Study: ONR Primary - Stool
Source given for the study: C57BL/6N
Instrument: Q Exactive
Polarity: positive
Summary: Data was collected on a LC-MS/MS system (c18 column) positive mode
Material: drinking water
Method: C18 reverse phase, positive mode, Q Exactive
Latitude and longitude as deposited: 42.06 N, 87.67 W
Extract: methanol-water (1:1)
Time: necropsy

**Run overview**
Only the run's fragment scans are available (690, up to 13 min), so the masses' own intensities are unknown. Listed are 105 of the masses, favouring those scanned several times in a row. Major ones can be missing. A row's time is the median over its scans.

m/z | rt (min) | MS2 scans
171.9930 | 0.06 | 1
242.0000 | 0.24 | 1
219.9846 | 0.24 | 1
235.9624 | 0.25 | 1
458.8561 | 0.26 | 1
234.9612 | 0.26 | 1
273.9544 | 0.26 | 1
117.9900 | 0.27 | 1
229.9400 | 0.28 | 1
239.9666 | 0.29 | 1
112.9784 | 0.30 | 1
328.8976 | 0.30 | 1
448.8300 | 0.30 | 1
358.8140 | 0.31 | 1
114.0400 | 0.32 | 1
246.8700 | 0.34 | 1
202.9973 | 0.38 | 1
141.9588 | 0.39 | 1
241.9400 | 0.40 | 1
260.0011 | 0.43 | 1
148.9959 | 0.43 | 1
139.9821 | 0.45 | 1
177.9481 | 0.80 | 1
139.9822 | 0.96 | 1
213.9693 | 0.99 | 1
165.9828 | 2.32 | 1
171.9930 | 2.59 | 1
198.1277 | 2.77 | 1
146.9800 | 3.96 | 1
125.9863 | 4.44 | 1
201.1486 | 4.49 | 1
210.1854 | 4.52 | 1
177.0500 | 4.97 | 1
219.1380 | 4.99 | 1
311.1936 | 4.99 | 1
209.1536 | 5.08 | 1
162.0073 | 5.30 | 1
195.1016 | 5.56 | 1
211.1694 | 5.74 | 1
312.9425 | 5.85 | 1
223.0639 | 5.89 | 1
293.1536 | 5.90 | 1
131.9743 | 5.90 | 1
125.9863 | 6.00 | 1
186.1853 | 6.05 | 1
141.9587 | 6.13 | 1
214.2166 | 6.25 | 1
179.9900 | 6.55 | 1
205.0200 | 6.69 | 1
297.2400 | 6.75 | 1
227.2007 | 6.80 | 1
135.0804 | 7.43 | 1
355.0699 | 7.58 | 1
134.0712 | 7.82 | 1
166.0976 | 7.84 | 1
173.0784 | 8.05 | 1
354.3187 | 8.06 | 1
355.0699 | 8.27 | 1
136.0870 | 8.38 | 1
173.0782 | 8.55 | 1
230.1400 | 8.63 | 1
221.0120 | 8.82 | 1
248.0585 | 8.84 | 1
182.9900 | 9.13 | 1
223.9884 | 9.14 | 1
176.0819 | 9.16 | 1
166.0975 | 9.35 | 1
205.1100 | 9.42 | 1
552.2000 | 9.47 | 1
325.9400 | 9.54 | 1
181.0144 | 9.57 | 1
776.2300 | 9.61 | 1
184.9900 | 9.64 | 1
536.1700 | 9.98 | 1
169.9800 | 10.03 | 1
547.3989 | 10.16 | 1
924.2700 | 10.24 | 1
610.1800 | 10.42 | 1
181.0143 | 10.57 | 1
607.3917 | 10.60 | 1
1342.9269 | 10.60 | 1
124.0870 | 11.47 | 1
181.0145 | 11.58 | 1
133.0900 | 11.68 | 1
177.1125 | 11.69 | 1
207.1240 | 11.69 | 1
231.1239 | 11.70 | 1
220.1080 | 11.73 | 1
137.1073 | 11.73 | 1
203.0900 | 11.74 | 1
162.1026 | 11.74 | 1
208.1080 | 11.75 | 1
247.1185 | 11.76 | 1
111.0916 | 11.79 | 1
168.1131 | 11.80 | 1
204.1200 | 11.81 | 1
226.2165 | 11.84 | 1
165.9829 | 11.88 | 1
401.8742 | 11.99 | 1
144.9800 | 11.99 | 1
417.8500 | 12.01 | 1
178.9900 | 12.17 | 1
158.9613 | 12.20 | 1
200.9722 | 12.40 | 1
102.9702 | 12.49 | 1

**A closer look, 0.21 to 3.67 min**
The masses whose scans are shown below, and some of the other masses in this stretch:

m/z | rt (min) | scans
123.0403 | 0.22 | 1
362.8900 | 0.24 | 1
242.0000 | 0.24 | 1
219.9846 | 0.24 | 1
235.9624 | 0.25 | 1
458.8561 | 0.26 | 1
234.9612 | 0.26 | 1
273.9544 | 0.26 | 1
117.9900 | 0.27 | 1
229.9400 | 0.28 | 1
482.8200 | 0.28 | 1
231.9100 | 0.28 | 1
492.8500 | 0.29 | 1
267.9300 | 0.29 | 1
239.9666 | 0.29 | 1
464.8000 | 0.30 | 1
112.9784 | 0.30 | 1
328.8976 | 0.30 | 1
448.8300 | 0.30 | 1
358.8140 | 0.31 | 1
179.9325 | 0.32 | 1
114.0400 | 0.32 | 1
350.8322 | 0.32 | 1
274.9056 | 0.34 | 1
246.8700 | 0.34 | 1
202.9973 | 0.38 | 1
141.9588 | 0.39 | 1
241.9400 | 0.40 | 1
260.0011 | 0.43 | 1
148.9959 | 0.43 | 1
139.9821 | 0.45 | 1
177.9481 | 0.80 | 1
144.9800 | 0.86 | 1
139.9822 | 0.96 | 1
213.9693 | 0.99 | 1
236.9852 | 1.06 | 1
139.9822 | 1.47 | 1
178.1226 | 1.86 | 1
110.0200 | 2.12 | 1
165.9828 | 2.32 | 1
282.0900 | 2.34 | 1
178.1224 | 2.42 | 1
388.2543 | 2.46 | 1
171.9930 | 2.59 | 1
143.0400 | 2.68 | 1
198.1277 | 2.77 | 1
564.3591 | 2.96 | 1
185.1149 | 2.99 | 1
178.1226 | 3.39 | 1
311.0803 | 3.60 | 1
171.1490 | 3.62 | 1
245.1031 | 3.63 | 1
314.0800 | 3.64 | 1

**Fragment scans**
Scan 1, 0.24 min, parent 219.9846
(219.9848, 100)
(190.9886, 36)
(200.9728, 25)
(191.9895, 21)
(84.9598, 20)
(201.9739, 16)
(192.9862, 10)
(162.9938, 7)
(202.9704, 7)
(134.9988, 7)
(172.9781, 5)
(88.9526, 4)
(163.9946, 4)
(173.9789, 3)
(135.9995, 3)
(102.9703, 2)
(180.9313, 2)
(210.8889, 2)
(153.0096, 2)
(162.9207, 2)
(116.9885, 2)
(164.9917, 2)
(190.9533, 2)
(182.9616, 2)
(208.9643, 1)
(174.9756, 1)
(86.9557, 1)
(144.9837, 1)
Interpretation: Neutral losses: H2O to 201.9739, CO to 191.9895.

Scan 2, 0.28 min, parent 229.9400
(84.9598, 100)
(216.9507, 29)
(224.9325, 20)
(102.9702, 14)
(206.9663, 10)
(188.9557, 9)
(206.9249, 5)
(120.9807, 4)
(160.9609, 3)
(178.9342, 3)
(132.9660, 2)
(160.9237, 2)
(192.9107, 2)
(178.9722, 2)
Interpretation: Likely inorganic or metal-containing ion. Confidence 0.80.

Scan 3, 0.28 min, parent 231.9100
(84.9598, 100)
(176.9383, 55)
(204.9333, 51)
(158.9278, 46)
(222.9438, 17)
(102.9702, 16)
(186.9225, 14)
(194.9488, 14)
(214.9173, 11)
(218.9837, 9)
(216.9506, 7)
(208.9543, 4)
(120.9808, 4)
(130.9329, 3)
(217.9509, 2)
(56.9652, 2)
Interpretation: Likely inorganic or metal-containing ion. Confidence 0.80.

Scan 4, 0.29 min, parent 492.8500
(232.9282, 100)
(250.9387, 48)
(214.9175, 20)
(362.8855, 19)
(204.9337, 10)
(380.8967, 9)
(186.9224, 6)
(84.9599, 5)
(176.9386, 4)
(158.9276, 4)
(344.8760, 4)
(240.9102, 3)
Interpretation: Likely inorganic or metal-containing ion. Confidence 0.65.

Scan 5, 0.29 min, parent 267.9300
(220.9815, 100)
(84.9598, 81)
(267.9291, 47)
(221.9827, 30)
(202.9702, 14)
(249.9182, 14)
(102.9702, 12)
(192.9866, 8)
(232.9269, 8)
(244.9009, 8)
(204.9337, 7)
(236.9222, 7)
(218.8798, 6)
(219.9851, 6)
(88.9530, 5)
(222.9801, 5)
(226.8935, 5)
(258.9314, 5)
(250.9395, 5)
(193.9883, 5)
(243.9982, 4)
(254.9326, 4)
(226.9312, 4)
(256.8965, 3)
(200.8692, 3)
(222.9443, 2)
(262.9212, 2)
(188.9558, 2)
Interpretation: Likely inorganic or metal-containing ion. Confidence 0.65.

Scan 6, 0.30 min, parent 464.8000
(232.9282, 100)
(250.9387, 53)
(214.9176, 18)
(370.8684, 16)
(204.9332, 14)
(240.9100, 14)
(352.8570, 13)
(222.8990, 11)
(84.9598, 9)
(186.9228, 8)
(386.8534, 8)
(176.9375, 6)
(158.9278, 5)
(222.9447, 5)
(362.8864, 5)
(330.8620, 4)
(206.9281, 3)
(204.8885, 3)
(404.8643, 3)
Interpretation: Likely inorganic or metal-containing ion. Confidence 0.80.

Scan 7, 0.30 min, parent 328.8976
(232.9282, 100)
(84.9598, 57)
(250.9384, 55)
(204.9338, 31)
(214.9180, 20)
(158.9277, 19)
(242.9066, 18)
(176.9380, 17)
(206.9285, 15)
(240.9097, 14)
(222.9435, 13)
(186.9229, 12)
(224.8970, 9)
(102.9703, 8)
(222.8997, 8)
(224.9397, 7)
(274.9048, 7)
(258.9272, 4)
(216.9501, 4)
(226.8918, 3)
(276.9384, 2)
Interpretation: Likely inorganic or metal-containing ion. Confidence 0.80.

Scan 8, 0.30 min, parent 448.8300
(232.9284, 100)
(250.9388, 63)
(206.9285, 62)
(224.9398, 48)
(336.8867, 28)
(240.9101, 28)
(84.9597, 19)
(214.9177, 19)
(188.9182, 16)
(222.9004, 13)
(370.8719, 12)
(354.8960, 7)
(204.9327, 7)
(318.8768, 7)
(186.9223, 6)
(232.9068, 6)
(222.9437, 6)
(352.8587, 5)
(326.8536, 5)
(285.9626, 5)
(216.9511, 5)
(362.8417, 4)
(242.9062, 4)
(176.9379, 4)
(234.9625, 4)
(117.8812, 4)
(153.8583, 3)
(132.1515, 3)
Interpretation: Likely inorganic or metal-containing ion. Confidence 0.80.

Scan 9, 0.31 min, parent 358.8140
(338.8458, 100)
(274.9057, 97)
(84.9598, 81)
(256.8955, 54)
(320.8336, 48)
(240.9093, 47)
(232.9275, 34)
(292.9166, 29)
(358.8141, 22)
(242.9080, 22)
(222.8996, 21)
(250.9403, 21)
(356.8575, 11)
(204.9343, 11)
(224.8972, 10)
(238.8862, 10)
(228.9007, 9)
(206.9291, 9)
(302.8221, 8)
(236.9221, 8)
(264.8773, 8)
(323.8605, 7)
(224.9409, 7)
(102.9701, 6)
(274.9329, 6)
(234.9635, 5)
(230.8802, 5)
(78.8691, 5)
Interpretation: Likely inorganic or metal-containing ion. Confidence 0.65.

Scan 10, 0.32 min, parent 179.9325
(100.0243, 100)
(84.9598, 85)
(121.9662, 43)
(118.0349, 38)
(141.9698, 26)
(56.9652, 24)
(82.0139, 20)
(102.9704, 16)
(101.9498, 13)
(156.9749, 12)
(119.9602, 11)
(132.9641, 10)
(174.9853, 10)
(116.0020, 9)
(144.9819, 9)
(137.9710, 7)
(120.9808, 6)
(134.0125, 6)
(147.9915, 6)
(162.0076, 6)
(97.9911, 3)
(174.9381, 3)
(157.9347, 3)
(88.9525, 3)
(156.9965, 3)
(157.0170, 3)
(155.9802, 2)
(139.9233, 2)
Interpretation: Likely inorganic or metal-containing ion. Confidence 0.65.

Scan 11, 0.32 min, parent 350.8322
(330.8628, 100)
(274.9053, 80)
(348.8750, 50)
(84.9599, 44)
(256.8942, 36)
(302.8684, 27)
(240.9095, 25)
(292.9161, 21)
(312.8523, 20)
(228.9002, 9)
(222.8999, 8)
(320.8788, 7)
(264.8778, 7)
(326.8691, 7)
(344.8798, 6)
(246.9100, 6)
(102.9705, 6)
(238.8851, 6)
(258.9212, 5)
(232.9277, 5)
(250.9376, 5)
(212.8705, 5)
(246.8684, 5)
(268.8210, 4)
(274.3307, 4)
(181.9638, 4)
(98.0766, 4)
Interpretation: Likely inorganic or metal-containing ion. Confidence 0.80.

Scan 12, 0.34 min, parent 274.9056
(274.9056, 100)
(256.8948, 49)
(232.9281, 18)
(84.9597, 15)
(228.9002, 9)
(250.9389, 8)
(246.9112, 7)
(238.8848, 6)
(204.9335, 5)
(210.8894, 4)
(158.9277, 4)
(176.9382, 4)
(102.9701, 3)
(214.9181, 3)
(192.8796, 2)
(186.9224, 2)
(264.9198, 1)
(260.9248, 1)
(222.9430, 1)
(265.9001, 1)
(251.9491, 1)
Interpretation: Likely inorganic or metal-containing ion. Confidence 0.65.

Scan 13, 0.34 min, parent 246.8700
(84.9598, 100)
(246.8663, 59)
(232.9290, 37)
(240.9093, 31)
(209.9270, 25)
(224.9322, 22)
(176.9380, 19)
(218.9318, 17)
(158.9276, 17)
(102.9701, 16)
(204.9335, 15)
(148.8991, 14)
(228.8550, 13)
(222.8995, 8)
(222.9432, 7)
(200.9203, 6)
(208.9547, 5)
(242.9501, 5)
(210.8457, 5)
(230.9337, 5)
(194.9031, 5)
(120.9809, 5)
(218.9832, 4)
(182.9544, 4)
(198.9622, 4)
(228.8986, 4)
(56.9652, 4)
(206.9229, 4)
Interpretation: Likely inorganic or metal-containing ion. Confidence 0.65.

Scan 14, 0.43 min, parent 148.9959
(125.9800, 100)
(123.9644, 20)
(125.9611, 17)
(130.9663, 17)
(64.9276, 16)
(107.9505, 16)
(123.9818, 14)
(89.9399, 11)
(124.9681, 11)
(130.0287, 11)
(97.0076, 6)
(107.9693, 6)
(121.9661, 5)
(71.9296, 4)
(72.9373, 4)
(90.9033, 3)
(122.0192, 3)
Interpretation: Likely inorganic or metal-containing ion. Confidence 0.65.

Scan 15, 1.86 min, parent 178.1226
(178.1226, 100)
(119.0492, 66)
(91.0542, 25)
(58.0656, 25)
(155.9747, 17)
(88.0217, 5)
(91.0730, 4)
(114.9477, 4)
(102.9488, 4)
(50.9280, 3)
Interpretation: The ion is C11H16NO+. Confidence 1.00.
Peak formulas, by exact mass: 58.0656 = C3H8N+ loss of C8H8O; 91.0542 = C7H7+ loss of C4H9NO; 119.0492 = C8H7O+ loss of C3H9N; 178.1226 = precursor
Possible structures for C11H16NO [M]+ (probability): (3-formylphenyl)methyl-trimethylazanium, C[N+](C)(C)Cc1cccc(C=O)c1 (27%); (2-formylphenyl)methyl-trimethylazanium, C[N+](C)(C)Cc1ccccc1C=O (27%); trimethyl(phenacyl)azanium, C[N+](C)(C)CC(=O)c1ccccc1 (16%); (4-formylphenyl)methyl-trimethylazanium, C[N+](C)(C)Cc1ccc(C=O)cc1 (4%); none of these (26%)

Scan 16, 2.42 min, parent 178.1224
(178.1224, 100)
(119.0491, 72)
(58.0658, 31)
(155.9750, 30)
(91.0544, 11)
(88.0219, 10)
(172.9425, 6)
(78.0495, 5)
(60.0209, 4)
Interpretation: The ion is C11H16NO+. Confidence 1.00.
Peak formulas, by exact mass: 58.0658 = C3H8N+ loss of C8H8O; 91.0544 = C7H7+ loss of C4H9NO; 119.0491 = C8H7O+ loss of C3H9N; 178.1224 = precursor
Possible structures for C11H16NO [M]+ (probability): trimethyl(phenacyl)azanium, C[N+](C)(C)CC(=O)c1ccccc1 (23%); (3-formylphenyl)methyl-trimethylazanium, C[N+](C)(C)Cc1cccc(C=O)c1 (18%); (2-formylphenyl)methyl-trimethylazanium, C[N+](C)(C)Cc1ccccc1C=O (17%); (4-formylphenyl)methyl-trimethylazanium, C[N+](C)(C)Cc1ccc(C=O)cc1 (4%); none of these (38%)

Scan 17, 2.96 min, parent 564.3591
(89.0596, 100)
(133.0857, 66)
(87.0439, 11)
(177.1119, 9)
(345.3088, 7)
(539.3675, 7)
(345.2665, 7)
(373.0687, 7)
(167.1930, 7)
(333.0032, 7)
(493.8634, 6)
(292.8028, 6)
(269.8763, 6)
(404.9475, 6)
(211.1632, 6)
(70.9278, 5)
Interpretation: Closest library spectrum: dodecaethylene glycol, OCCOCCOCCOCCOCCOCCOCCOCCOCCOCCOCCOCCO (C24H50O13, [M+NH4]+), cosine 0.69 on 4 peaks; too weak to name it.

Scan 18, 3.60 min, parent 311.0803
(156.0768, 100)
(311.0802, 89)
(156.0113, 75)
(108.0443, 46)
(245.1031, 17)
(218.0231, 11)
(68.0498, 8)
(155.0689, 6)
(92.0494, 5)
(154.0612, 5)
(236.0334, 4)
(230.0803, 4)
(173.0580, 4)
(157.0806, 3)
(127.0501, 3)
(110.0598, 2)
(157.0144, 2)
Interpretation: Level 2: Sulfadimethoxine | C12H14N4O4S | [M+H]+ | COc1cc(NS(=O)(=O)c2ccc(N)cc2)nc(OC)n1 The spectrum does not separate it from Sulfadoxine (COc1ncnc(NS(=O)(=O)c2ccc(N)cc2)c1OC). (Benzene and substituted derivatives).
Peak formulas, by exact mass: 92.0494 = C6H6N+; 108.0443 = C6H6NO+; 110.0598 = C6H8NO+; 127.0501 = C5H7N2O2+ loss of C7H8N2O2S; 154.0612 = C6H8N3O2+ loss of C6H7NO2S; 156.0113 = C6H6NO2S+ loss of C6H9N3O2; 156.0768 = C6H10N3O2+ loss of C6H5NO2S; 218.0231 = C6H8N3O4S+ loss of C6H7N; 245.1031 = C12H13N4O2+ loss of H2O2S; 311.0802 = precursor

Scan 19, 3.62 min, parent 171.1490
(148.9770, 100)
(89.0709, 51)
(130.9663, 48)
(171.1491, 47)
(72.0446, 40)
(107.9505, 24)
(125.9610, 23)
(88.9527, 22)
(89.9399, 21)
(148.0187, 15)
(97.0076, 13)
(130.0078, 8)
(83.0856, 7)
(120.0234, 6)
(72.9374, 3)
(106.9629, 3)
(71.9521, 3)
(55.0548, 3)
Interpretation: Ion formula probably C9H19N2O+. Much of the strong signal is not assigned to this ion.

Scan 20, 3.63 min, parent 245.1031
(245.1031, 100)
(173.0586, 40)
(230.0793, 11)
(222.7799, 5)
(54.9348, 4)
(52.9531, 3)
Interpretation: Ion formula probably C12H13N4O2+. Confidence 0.62.
Peak formulas, by exact mass: 173.0586 = C9H7N3O+•; 230.0793 = C11H10N4O2+•; 245.1031 = precursor
Possible structures for C12H12N4O2 [M+H]+ (probability): (5-amino-7-methoxypyrazolo[1,5-c]quinazolin-2-yl)methanol, COc1cccc2c1nc(N)n1nc(CO)cc21 (8%); 1,5,7-trimethylimidazo[4,5-g]quinazoline-6,8-dione, Cn1c(=O)c2cc3c(cc2n(C)c1=O)ncn3C (3%); 3,5,7-trimethylimidazo[4,5-g]quinazoline-6,8-dione, Cn1c(=O)c2cc3ncn(C)c3cc2n(C)c1=O (3%); none of these (86%)

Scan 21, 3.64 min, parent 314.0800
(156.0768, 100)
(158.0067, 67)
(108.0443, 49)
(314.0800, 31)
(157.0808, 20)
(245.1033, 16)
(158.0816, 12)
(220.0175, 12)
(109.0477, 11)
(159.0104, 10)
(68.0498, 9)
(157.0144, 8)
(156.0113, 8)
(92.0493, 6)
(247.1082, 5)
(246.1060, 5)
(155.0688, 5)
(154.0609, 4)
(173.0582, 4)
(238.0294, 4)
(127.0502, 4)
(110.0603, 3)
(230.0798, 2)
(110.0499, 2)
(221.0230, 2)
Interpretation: No confident match or formula.

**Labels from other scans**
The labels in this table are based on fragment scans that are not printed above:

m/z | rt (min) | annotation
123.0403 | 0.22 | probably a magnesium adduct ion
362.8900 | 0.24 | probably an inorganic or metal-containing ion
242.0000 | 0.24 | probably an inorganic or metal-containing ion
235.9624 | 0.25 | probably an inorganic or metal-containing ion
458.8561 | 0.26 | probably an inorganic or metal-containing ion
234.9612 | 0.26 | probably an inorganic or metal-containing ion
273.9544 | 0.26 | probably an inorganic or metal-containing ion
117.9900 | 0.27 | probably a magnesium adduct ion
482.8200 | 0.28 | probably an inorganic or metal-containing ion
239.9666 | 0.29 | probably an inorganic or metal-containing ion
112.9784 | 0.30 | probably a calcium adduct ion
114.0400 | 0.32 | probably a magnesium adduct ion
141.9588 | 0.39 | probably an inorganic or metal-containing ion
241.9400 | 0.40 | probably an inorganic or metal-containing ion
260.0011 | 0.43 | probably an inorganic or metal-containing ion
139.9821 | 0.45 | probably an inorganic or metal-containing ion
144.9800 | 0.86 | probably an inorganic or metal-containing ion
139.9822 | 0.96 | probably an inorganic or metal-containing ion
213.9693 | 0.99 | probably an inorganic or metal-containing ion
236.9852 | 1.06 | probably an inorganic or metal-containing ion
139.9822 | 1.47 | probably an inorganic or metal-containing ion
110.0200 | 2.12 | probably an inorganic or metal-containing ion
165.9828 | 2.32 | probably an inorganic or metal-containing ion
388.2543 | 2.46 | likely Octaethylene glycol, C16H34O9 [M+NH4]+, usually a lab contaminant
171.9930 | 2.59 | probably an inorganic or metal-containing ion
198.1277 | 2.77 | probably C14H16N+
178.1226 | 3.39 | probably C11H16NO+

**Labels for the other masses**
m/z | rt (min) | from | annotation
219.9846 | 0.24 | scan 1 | unassigned
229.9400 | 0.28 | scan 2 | probably an inorganic or metal-containing ion
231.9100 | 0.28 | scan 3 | probably an inorganic or metal-containing ion
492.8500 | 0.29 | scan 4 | probably an inorganic or metal-containing ion
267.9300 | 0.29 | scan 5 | probably an inorganic or metal-containing ion
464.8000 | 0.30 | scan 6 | probably an inorganic or metal-containing ion
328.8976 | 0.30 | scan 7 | probably an inorganic or metal-containing ion
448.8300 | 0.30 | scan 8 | probably an inorganic or metal-containing ion
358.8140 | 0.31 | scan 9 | probably an inorganic or metal-containing ion
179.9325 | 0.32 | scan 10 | probably an inorganic or metal-containing ion
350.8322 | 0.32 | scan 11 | probably an inorganic or metal-containing ion
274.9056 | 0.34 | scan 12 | probably an inorganic or metal-containing ion
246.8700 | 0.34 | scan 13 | probably an inorganic or metal-containing ion
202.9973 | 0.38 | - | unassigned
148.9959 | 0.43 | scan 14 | probably an inorganic or metal-containing ion
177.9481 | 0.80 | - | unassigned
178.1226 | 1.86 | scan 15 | C11H16NO+
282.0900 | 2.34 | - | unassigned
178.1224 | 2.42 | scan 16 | C11H16NO+
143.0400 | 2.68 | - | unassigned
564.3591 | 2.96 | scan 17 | unassigned
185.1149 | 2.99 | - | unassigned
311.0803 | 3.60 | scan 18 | putatively Sulfadimethoxine or an isomer, C12H14N4O4S [M+H]+, often an added standard
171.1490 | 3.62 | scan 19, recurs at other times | tentatively C9H19N2O+ (the spectrum may be mixed) (perhaps background, or a peak's tail)
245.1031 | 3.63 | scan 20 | tentatively C12H13N4O2+
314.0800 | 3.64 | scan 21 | unassigned